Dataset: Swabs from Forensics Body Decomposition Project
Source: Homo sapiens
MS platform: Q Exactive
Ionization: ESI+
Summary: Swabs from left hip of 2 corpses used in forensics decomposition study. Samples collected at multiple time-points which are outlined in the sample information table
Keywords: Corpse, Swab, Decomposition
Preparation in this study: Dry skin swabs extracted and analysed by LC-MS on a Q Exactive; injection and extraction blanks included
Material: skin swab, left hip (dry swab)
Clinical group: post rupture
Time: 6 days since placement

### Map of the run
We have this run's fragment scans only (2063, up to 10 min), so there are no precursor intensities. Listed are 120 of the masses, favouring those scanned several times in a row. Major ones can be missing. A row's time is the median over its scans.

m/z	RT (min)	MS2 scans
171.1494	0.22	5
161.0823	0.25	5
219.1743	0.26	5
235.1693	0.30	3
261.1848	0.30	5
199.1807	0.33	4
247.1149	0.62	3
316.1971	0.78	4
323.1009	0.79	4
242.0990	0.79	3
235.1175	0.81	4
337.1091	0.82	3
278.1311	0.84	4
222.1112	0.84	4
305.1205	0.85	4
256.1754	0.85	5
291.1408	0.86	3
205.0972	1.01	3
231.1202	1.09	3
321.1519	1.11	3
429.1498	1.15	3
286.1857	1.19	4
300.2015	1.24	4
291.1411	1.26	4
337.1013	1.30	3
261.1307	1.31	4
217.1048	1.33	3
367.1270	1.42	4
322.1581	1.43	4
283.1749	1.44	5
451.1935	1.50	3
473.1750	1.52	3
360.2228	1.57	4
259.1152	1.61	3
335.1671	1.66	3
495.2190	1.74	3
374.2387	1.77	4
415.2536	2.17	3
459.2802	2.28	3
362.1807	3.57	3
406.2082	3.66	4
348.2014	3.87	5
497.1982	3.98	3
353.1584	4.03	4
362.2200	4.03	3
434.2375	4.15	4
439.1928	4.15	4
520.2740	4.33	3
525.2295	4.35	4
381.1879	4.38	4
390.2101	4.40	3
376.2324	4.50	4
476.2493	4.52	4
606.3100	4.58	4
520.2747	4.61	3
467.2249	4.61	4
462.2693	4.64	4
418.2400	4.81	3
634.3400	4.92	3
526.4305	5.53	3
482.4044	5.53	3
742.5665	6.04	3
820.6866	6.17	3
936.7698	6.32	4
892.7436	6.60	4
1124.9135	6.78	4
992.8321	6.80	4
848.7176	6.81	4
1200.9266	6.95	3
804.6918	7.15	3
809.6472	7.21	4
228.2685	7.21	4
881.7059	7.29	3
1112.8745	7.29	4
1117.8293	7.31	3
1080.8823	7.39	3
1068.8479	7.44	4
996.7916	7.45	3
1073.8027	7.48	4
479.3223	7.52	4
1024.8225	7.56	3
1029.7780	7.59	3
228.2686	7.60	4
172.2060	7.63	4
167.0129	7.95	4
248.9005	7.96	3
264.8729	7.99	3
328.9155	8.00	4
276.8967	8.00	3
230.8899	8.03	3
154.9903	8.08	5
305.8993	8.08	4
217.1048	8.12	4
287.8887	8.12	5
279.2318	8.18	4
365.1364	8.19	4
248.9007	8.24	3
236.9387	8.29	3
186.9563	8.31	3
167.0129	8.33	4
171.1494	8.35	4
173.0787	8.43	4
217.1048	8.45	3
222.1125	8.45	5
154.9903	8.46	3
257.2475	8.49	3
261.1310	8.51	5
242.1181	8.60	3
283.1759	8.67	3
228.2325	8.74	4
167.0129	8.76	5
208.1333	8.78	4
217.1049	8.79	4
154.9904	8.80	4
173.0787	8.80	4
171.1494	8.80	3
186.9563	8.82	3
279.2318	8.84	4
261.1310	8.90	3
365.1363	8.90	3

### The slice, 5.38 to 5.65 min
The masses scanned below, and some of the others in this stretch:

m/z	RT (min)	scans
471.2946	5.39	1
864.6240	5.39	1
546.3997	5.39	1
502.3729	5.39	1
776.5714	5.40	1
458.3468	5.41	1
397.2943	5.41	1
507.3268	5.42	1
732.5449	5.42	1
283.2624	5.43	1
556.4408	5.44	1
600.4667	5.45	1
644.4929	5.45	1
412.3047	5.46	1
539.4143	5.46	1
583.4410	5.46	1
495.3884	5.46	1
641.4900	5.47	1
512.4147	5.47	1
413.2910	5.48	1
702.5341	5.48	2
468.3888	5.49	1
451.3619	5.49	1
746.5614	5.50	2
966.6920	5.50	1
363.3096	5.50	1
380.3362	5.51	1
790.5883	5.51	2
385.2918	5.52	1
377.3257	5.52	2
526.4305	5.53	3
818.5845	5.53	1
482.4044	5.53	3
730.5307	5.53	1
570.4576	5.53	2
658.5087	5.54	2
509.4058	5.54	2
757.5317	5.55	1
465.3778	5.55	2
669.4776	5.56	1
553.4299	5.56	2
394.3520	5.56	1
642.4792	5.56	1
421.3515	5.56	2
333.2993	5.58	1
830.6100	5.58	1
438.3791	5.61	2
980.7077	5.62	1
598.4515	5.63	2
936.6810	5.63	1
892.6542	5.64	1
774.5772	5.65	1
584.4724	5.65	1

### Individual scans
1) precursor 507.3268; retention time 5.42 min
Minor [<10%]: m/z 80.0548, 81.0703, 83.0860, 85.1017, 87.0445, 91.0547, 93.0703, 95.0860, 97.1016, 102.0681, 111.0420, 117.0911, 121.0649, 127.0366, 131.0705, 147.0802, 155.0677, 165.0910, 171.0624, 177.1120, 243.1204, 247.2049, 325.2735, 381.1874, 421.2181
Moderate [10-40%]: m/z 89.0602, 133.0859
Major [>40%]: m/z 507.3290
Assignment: C27H48NaO7+; most likely C27H48O7 as [M+Na]+. No structure assigned. Estimated probability 0.90. Likely class: Benzene and substituted derivatives. Another ion of the same compound would help confirm this.
Fragment ions:
m/z 81.0703 C6H9+
m/z 83.0860 C6H11+
m/z 85.1017 C6H13+
m/z 87.0445 C4H7O2+
m/z 91.0547 C7H7+
m/z 93.0703 C7H9+
m/z 95.0860 C7H11+
m/z 97.1016 C7H13+
m/z 111.0420 C4H8NaO2+
m/z 121.0649 C8H9O+
m/z 127.0366 C4H8NaO3+
m/z 131.0705 C6H11O3+
m/z 147.0802 C10H11O+
m/z 155.0677 C6H12NaO3+
m/z 165.0910 C10H13O2+
m/z 171.0624 C6H12NaO4+
m/z 243.1204 C10H20NaO5+
m/z 381.1874 C18H30NaO7+
m/z 421.2181 C21H34NaO7+
m/z 507.3290 C27H48NaO7+ precursor

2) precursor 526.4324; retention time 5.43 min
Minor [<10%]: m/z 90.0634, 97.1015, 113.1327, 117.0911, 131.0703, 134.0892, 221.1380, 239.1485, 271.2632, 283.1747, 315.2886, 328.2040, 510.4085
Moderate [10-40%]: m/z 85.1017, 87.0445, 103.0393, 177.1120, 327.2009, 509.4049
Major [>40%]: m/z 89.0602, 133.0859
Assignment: C27H60NO8+; most likely C27H56O8 as [M+NH4]+. No structure assigned. Estimated probability 0.94.
Structure candidates for C27H56O8 [M+NH4]+, most likely first:
CCCCCCCCCCCCCOCCOCCOCCOCCOCCOCCOCCO (19%)
CCCCCCCCCCCC(C)OCCOCCOCCOCCOCCOCCOCCO (in silico) (10%)
other (71%)
Fragment ions:
m/z 85.1017 C6H13+
m/z 87.0445 C4H7O2+
m/z 103.0393 C4H7O3+
m/z 113.1327 C8H17+
m/z 117.0911 C6H13O2+
m/z 131.0703 C6H11O3+
m/z 327.2009 C14H31O8+
m/z 509.4049 C27H57O8+

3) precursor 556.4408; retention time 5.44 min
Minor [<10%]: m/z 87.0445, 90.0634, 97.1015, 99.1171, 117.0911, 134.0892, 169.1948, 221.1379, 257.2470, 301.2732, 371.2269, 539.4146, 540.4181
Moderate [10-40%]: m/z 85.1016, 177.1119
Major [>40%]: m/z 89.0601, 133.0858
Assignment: [M+NH4]+ of C28H58O9; a weak lead is Octaethylene glycol monododecyl ether, CCCCCCCCCCCCOCCOCCOCCOCCOCCOCCOCCOCCO or something close to it. Estimated probability 0.58. Likely class: Organooxygen compounds.
Fragment ions:
m/z 85.1016 C6H13+
m/z 87.0445 C4H7O2+
m/z 89.0601 C4H9O2+
m/z 117.0911 C6H13O2+
m/z 257.2470 C16H33O2+
m/z 301.2732 C18H37O3+
m/z 371.2269 C16H35O9+
m/z 539.4146 C28H59O9+

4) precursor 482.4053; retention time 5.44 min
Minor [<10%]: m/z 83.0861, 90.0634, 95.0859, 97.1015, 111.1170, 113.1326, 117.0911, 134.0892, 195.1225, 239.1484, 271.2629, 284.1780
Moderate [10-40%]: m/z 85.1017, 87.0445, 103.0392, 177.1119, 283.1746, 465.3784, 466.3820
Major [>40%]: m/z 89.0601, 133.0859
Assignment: C25H56NO7+; most likely C25H52O7 as [M+NH4]+. No structure assigned. Estimated probability 0.99. Likely class: Organooxygen compounds.
Fragment ions:
m/z 85.1017 C6H13+
m/z 87.0445 C4H7O2+
m/z 103.0392 C4H7O3+
m/z 113.1326 C8H17+
m/z 117.0911 C6H13O2+
m/z 283.1746 C12H27O7+
m/z 465.3784 C25H53O7+

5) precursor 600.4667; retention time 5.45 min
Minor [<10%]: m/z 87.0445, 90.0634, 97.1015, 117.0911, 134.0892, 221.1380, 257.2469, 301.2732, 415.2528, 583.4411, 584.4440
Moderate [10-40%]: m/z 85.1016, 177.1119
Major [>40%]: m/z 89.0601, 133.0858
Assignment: C30H66NO10+; most likely C30H62O10 as [M+NH4]+. No structure assigned. Estimated probability 0.93. Likely class: Organooxygen compounds. A better scan would help confirm this.
Structure candidates for C30H62O10 [M+NH4]+, most likely first:
CCCCCCCCCCOCC(C)OCC(C)OCCOCCOCCOCCOCCOCCOCCO (46%)
Polidocanol, CCCCCCCCCCCCOCCOCCOCCOCCOCCOCCOCCOCCOCCO (3%)
other (51%)
Fragment ions:
m/z 85.1016 C6H13+
m/z 87.0445 C4H7O2+
m/z 89.0601 C4H9O2+
m/z 117.0911 C6H13O2+
m/z 221.1380 C10H21O5+
m/z 257.2469 C16H33O2+
m/z 301.2732 C18H37O3+
m/z 583.4411 C30H63O10+

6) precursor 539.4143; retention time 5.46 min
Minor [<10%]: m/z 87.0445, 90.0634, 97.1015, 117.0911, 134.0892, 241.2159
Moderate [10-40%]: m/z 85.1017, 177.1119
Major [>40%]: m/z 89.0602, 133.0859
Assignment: Comes out with scan 3, and the two masses fit one molecule, C28H58O9, as [M+NH4]+ there and [M+H]+ here. So this ion is probably C28H59O9+.
Fragment ions:
m/z 85.1017 C6H13+
m/z 87.0445 C4H7O2+
m/z 89.0602 C4H9O2+
m/z 117.0911 C6H13O2+
m/z 241.2159 C15H29O2+

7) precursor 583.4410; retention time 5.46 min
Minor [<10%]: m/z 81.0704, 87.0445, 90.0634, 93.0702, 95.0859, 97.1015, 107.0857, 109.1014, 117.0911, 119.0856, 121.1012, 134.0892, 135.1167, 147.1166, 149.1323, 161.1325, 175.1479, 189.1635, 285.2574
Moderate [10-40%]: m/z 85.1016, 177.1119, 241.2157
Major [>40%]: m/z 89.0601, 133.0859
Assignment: Appears at about the same time as scan 5, and the two masses fit one molecule, C30H62O10, as [M+NH4]+ there and [M+H]+ here. [M+H]+ of C30H62O10; probably Polidocanol, CCCCCCCCCCCCOCCOCCOCCOCCOCCOCCOCCOCCOCCO or a near isomer. Estimated probability 0.75. Likely class: Organooxygen compounds. A better scan would help confirm this.
Fragment ions:
m/z 81.0704 C6H9+
m/z 85.1016 C6H13+
m/z 87.0445 C4H7O2+
m/z 89.0601 C4H9O2+
m/z 93.0702 C7H9+
m/z 95.0859 C7H11+
m/z 117.0911 C6H13O2+
m/z 119.0856 C9H11+
m/z 121.1012 C9H13+
m/z 241.2157 C15H29O2+
m/z 285.2574 C21H33+

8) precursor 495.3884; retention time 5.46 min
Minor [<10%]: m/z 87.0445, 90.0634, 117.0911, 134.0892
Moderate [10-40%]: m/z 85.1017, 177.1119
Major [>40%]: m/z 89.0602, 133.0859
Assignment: Composition C26H55O8+; not identified further. Estimated probability 0.99. Likely class: Organooxygen compounds.
Fragment ions:
m/z 85.1017 C6H13+
m/z 87.0445 C4H7O2+
m/z 89.0602 C4H9O2+

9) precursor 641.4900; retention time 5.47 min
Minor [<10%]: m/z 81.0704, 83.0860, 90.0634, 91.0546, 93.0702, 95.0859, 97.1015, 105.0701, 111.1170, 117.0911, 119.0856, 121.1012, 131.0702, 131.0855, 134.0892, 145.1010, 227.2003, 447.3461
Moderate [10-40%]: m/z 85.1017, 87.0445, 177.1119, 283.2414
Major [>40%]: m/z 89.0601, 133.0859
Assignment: Tentative composition C32H69N2O10+. Another ion of the same compound would help confirm this. Estimated probability 0.86.
Fragment ions:
m/z 81.0704 C6H9+
m/z 85.1017 C6H13+
m/z 87.0445 C4H7O2+
m/z 89.0601 C4H9O2+
m/z 93.0702 C7H9+
m/z 95.0859 C7H11+
m/z 117.0911 C6H13O2+

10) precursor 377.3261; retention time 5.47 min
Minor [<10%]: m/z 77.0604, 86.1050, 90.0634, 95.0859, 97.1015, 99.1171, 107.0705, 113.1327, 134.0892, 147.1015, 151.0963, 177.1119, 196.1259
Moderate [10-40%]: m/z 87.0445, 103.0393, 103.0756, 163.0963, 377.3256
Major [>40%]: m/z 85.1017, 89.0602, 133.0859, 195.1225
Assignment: C21H45O5+; most likely C21H44O5 as [M+H]+. No structure assigned. Estimated probability 0.96.
Structure candidates for C21H44O5 [M+H]+, most likely first:
2-[2-[2-(2-tridecoxyethoxy)ethoxy]ethoxy]ethanol, CCCCCCCCCCCCCOCCOCCOCCOCCO (43%)
2-[2-[2-[2-(11-methyldodecoxy)ethoxy]ethoxy]ethoxy]ethanol, CC(C)CCCCCCCCCCOCCOCCOCCOCCO (5%)
other (52%)
Fragment ions:
m/z 85.1017 C6H13+
m/z 87.0445 C4H7O2+
m/z 103.0393 C4H7O3+
m/z 103.0756 C5H11O2+
m/z 107.0705 C4H11O3+
m/z 147.1015 C7H15O3+
m/z 151.0963 C6H15O4+
m/z 163.0963 C7H15O4+
m/z 195.1225 C8H19O5+
m/z 377.3256 C21H45O5+ precursor

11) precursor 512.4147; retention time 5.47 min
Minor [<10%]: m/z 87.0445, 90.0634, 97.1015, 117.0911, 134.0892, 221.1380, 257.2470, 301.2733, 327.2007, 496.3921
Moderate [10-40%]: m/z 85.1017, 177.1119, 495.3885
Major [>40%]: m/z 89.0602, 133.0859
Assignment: [M+NH4]+ of C26H54O8; probably Dodecylheptaglycol, CCCCCCCCCCCCOCCOCCOCCOCCOCCOCCOCCO or a near isomer. Estimated probability 0.70. Likely class: Organooxygen compounds.
Fragment ions:
m/z 85.1017 C6H13+
m/z 87.0445 C4H7O2+
m/z 89.0602 C4H9O2+
m/z 117.0911 C6H13O2+
m/z 257.2470 C16H33O2+
m/z 327.2007 C14H31O8+
m/z 495.3885 C26H55O8+

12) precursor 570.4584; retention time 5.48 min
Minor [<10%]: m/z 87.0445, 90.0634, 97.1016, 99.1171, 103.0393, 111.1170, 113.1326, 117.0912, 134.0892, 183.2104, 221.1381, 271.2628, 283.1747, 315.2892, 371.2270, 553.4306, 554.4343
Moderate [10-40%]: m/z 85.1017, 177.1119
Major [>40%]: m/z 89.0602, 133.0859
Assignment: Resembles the [M+NH4]+ spectrum of Polidocanol (CCCCCCCCCCCCOCCOCCOCCOCCOCCOCCOCCOCCOCCO, m/z 600.4681); the precursor differs by -CH2O. (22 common, 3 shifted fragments) That gives C29H60O9 ([M+NH4]+). The scaffold is a hypothesis.
Fragment ions:
m/z 85.1017 C6H13+
m/z 87.0445 C4H7O2+
m/z 89.0602 C4H9O2+
m/z 97.1016 C7H13+
m/z 99.1171 C7H15+
m/z 111.1170 C8H15+
m/z 113.1326 C8H17+
m/z 117.0912 C6H13O2+
m/z 183.2104 C13H27+
m/z 221.1381 C10H21O5+
m/z 271.2628 C17H35O2+
m/z 283.1747 C12H27O7+
m/z 371.2270 C16H35O9+
m/z 553.4306 C29H61O9+

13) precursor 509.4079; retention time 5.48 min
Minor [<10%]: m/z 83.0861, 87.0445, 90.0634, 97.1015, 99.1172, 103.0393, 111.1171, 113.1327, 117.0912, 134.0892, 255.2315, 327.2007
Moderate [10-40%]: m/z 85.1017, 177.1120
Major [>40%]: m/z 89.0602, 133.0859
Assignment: Comes out with scan 2, and together they fit one molecule, C27H56O8, as [M+NH4]+ there and [M+H]+ here. That would make the ion C27H57O8+.
Structure candidates for C27H56O8 [M+H]+, most likely first:
CCCCCCCCCCCCCOCCOCCOCCOCCOCCOCCOCCO (13%)
CC(C)CCCCCCCCCCOCCOCCOCCOCCOCCOCCOCCO (9%)
other (78%)
Fragment ions:
m/z 85.1017 C6H13+
m/z 87.0445 C4H7O2+
m/z 103.0393 C4H7O3+
m/z 117.0912 C6H13O2+
m/z 327.2007 C14H31O8+

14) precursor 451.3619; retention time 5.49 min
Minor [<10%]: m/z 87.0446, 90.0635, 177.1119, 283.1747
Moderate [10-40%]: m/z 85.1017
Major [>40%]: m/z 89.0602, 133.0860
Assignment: Composition C24H51O7+; not identified further. Estimated probability 1.00.
Fragment ions:
m/z 85.1017 C6H13+

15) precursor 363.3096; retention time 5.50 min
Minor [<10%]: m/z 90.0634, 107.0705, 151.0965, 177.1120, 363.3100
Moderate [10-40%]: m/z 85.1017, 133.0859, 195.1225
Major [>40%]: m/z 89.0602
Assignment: Composition C20H43O5+; not identified further. Estimated probability 1.00. Likely class: Organooxygen compounds.
Fragment ions:
m/z 85.1017 C6H13+
m/z 107.0705 C4H11O3+
m/z 151.0965 C6H15O4+
m/z 195.1225 C8H19O5+
m/z 363.3100 C20H43O5+ precursor

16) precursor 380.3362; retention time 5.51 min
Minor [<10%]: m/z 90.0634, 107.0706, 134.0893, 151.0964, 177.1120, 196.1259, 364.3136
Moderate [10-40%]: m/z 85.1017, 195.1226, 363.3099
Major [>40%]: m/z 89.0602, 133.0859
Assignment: Composition C20H46NO5+; not identified further. Another ion of the same compound would help confirm this. Estimated probability 0.91.
Fragment ions:
m/z 85.1017 C6H13+
m/z 107.0706 C4H11O3+
m/z 151.0964 C6H15O4+
m/z 195.1226 C8H19O5+
m/z 363.3099 C20H43O5+

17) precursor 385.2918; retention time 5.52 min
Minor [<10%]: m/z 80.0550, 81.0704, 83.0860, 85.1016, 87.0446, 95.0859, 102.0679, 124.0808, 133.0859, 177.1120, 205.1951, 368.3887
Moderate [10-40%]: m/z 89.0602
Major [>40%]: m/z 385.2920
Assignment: [M+Na]+ of C20H42O5; a weak lead is 3,6,9,12-Tetraoxatetracosan-1-ol, CCCCCCCCCCCCOCCOCCOCCOCCO or something close to it. Estimated probability 0.54. Likely class: Organooxygen compounds. Another ion of the same compound would help confirm this.
Fragment ions:
m/z 81.0704 C6H9+
m/z 85.1016 C6H13+
m/z 87.0446 C4H7O2+
m/z 95.0859 C7H11+
m/z 385.2920 C20H42NaO5+ precursor

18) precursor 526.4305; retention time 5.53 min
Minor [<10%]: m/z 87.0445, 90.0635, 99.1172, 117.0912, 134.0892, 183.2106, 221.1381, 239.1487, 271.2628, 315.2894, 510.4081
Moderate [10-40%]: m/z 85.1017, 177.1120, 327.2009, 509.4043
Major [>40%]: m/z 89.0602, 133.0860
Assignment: C27H60NO8+; most likely C27H56O8 as [M+NH4]+. No structure assigned. Estimated probability 0.95. Likely class: Organooxygen compounds.
Structure candidates for C27H56O8 [M+NH4]+, most likely first:
CCCCCCCCCCCCCOCCOCCOCCOCCOCCOCCOCCO (19%)
CCCCCCCCCCCC(C)OCCOCCOCCOCCOCCOCCOCCO (in silico) (10%)
other (71%)
Fragment ions:
m/z 85.1017 C6H13+
m/z 99.1172 C7H15+
m/z 117.0912 C6H13O2+
m/z 183.2106 C13H27+
m/z 327.2009 C14H31O8+
m/z 509.4043 C27H57O8+

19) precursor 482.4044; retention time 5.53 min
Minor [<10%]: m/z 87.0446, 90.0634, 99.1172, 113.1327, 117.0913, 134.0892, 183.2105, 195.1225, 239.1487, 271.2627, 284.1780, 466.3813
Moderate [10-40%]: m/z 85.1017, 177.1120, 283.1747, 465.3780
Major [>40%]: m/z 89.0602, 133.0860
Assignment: C25H56NO7+; most likely C25H52O7 as [M+NH4]+. No structure assigned. Estimated probability 0.99. Likely class: Organooxygen compounds.
Fragment ions:
m/z 85.1017 C6H13+
m/z 183.2105 C13H27+
m/z 283.1747 C12H27O7+
m/z 465.3780 C25H53O7+

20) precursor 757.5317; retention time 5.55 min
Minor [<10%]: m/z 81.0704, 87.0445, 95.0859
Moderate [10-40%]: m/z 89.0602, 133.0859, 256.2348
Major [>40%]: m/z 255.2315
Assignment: [M+H]+ of C38H76O14; a weak lead is CCCCCCCCCCCCCC(=O)OCCOCCOCCOCCOCCOCCOCCOCCOCCOCCOCCOCCO or something close to it. A better scan would help confirm this. Estimated probability 0.64.
Fragment ions:
m/z 89.0602 C4H9O2+
m/z 95.0859 C7H11+
m/z 255.2315 C16H31O2+

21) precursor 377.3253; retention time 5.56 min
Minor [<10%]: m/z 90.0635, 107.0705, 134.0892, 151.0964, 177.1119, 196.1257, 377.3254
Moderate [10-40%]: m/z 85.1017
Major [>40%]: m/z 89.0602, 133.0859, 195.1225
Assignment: Composition C21H45O5+; not identified further. Estimated probability 1.00.
Fragment ions:
m/z 85.1017 C6H13+
m/z 107.0705 C4H11O3+
m/z 151.0964 C6H15O4+
m/z 195.1225 C8H19O5+
m/z 377.3254 C21H45O5+ precursor

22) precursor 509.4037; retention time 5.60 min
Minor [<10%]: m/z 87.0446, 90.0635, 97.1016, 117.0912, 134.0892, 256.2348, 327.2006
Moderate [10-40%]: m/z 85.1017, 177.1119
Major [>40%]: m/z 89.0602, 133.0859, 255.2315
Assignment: Elutes with scan 2, and the two masses fit one molecule, C27H56O8, as [M+NH4]+ there and [M+H]+ here. So this ion is probably C27H57O8+.
Structure candidates for C27H56O8 [M+H]+, most likely first:
CCCCCCCCCCCCCOCCOCCOCCOCCOCCOCCOCCO (11%)
CC(C)CCCCCCCCCCOCCOCCOCCOCCOCCOCCOCCO (5%)
other (84%)
Fragment ions:
m/z 85.1017 C6H13+
m/z 255.2315 C16H31O2+

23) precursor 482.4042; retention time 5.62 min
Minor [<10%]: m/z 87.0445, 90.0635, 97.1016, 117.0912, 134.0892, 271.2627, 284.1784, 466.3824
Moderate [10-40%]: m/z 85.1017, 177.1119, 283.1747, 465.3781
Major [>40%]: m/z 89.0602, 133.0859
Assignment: C25H56NO7+; most likely C25H52O7 as [M+NH4]+. No structure assigned. Estimated probability 0.81.
Structure candidates for C25H52O7 [M+NH4]+, most likely first:
CCCCCCCCCCCCCOCCOCCOCCOCCOCCOCCO (13%)
CCCCCCCCCCCC(C)OCCOCCOCCOCCOCCOCCO (in silico) (7%)
other (80%)
Fragment ions:
m/z 85.1017 C6H13+
m/z 283.1747 C12H27O7+
m/z 465.3781 C25H53O7+

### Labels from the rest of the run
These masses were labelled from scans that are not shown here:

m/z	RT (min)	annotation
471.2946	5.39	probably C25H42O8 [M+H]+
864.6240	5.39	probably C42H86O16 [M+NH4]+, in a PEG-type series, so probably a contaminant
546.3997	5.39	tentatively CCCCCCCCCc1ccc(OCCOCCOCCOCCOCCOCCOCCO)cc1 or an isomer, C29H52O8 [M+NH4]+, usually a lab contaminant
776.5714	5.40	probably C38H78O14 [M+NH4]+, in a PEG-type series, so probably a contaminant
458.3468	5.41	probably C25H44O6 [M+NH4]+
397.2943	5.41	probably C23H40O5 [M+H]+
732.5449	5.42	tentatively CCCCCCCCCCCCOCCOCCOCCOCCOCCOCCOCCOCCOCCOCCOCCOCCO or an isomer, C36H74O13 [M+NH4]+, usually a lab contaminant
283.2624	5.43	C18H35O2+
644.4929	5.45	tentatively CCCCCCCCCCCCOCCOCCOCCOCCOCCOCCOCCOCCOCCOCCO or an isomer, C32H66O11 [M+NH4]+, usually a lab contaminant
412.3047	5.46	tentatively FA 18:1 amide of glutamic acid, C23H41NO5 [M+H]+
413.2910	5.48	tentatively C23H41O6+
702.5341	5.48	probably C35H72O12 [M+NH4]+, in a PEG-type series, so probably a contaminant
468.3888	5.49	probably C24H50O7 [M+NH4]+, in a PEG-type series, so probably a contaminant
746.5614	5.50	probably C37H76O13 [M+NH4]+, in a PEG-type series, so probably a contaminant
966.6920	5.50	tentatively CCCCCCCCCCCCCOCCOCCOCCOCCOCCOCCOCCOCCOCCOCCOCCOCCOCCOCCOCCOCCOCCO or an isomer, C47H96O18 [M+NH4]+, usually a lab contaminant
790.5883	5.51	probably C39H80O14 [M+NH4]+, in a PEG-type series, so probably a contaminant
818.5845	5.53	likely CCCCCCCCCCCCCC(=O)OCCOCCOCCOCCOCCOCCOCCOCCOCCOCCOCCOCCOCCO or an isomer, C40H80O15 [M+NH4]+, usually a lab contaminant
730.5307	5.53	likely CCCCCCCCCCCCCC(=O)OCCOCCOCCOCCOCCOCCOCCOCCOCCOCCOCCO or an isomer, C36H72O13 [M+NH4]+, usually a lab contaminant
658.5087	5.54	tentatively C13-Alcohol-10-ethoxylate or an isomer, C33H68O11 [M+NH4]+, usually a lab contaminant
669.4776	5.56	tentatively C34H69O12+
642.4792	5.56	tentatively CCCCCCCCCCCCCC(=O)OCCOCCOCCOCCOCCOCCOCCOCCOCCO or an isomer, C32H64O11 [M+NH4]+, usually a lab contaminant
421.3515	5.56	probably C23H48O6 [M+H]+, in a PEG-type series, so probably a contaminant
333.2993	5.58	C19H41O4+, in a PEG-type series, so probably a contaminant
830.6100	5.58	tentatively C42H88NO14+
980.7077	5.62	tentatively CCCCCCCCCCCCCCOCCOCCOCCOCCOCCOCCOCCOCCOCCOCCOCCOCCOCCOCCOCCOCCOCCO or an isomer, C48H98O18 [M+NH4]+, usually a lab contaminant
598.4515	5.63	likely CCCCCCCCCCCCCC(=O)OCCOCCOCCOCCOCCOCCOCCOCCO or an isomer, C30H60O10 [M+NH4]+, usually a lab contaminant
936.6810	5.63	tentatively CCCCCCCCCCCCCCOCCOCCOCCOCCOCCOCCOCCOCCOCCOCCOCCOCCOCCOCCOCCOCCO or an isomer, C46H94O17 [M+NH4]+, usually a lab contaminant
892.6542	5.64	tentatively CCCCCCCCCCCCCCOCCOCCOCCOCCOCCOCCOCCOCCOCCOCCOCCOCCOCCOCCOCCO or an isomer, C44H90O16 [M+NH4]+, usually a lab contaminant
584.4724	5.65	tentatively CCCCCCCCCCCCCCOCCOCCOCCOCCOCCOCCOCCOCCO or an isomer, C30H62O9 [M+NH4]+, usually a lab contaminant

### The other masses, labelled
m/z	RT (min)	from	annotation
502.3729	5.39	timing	probably [M+NH4]+ of the molecule that gives 507.3268 (C27H48O7)
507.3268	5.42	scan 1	probably C27H48O7 [M+Na]+
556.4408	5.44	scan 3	tentatively Octaethylene glycol monododecyl ether or an isomer, C28H58O9 [M+NH4]+, usually a lab contaminant
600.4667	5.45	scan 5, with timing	probably [M+NH4]+ of the molecule that gives 583.4410 (likely Polidocanol or an isomer), usually a lab contaminant
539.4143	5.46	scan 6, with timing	probably [M+H]+ of the molecule that gives 556.4408 (tentatively Octaethylene glycol monododecyl ether or an isomer), usually a lab contaminant
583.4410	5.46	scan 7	likely Polidocanol or an isomer, C30H62O10 [M+H]+, usually a lab contaminant
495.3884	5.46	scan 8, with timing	probably [M+H]+ of the molecule that gives 512.4147 (likely Dodecylheptaglycol or an isomer), usually a lab contaminant
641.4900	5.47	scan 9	tentatively C32H69N2O10+
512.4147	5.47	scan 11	likely Dodecylheptaglycol or an isomer, C26H54O8 [M+NH4]+, usually a lab contaminant
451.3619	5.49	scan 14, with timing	probably [M+H]+ of the molecule that gives 468.3888 (C24H50O7), in a PEG-type series, so probably a contaminant
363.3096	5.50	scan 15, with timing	probably [M+H]+ of the molecule that gives 385.2918 (tentatively 3,6,9,12-Tetraoxatetracosan-1-ol or an isomer), usually a lab contaminant
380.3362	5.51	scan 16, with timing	probably [M+NH4]+ of the molecule that gives 385.2918 (tentatively 3,6,9,12-Tetraoxatetracosan-1-ol or an isomer), usually a lab contaminant
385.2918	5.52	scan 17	tentatively 3,6,9,12-Tetraoxatetracosan-1-ol or an isomer, C20H42O5 [M+Na]+, usually a lab contaminant
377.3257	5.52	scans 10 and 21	probably C21H44O5 [M+H]+, in a PEG-type series, so probably a contaminant
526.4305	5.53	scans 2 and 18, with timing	probably [M+NH4]+ of the molecule that gives 509.4058 (C27H56O8), in a PEG-type series, so probably a contaminant
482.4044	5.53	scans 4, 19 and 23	probably C25H52O7 [M+NH4]+, in a PEG-type series, so probably a contaminant
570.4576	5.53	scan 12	probably C29H60O9 [M+NH4]+, in a PEG-type series, so probably a contaminant
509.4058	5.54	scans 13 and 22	probably C27H56O8 [M+H]+, in a PEG-type series, so probably a contaminant
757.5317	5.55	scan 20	tentatively CCCCCCCCCCCCCC(=O)OCCOCCOCCOCCOCCOCCOCCOCCOCCOCCOCCOCCO or an isomer, C38H76O14 [M+H]+, usually a lab contaminant
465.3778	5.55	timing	probably [M+H]+ of the molecule that gives 482.4044 (C25H52O7), in a PEG-type series, so probably a contaminant
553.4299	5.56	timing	probably [M+H]+ of the molecule that gives 570.4576 (C29H60O9), in a PEG-type series, so probably a contaminant
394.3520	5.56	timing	probably [M+NH4]+ of the molecule that gives 377.3257 (C21H44O5), in a PEG-type series, so probably a contaminant
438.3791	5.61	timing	probably [M+NH4]+ of the molecule that gives 421.3515 (C23H48O6), in a PEG-type series, so probably a contaminant
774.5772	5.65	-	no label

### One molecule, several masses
- At 5.42 min, 2 masses probably come from one molecule, C27H48O7: 507.3268 [M+Na]+ and 502.3729 [M+NH4]+.
- At 5.44 min, 2 masses probably come from one molecule, tentatively Octaethylene glycol monododecyl ether or an isomer (C28H58O9), usually a lab contaminant: 556.4408 [M+NH4]+ and 539.4143 [M+H]+.
- At 5.46 min, 2 masses probably come from one molecule, likely Polidocanol or an isomer (C30H62O10), usually a lab contaminant: 583.4410 [M+H]+ and 600.4667 [M+NH4]+.
- At 5.47 min, 2 masses probably come from one molecule, likely Dodecylheptaglycol or an isomer (C26H54O8), usually a lab contaminant: 512.4147 [M+NH4]+ and 495.3884 [M+H]+.
- At 5.49 min, 2 masses probably come from one molecule, C24H50O7, in a PEG-type series, so probably a contaminant: 468.3888 [M+NH4]+ and 451.3619 [M+H]+.
- At 5.52 min, 3 masses probably come from one molecule, tentatively 3,6,9,12-Tetraoxatetracosan-1-ol or an isomer (C20H42O5), usually a lab contaminant: 385.2918 [M+Na]+, 363.3096 [M+H]+ and 380.3362 [M+NH4]+.
- At 5.52 min, 2 masses probably come from one molecule, C21H44O5, in a PEG-type series, so probably a contaminant: 377.3257 [M+H]+ and 394.3520 [M+NH4]+.
- At 5.53 min, 2 masses probably come from one molecule, C25H52O7, in a PEG-type series, so probably a contaminant: 482.4044 [M+NH4]+ and 465.3778 [M+H]+.
- At 5.53 min, 2 masses probably come from one molecule, C29H60O9, in a PEG-type series, so probably a contaminant: 570.4576 [M+NH4]+ and 553.4299 [M+H]+.
- At 5.54 min, 2 masses probably come from one molecule, C27H56O8, in a PEG-type series, so probably a contaminant: 509.4058 [M+H]+ and 526.4305 [M+NH4]+.
- At 5.56 min, 2 masses probably come from one molecule, C23H48O6, in a PEG-type series, so probably a contaminant: 421.3515 [M+H]+ and 438.3791 [M+NH4]+.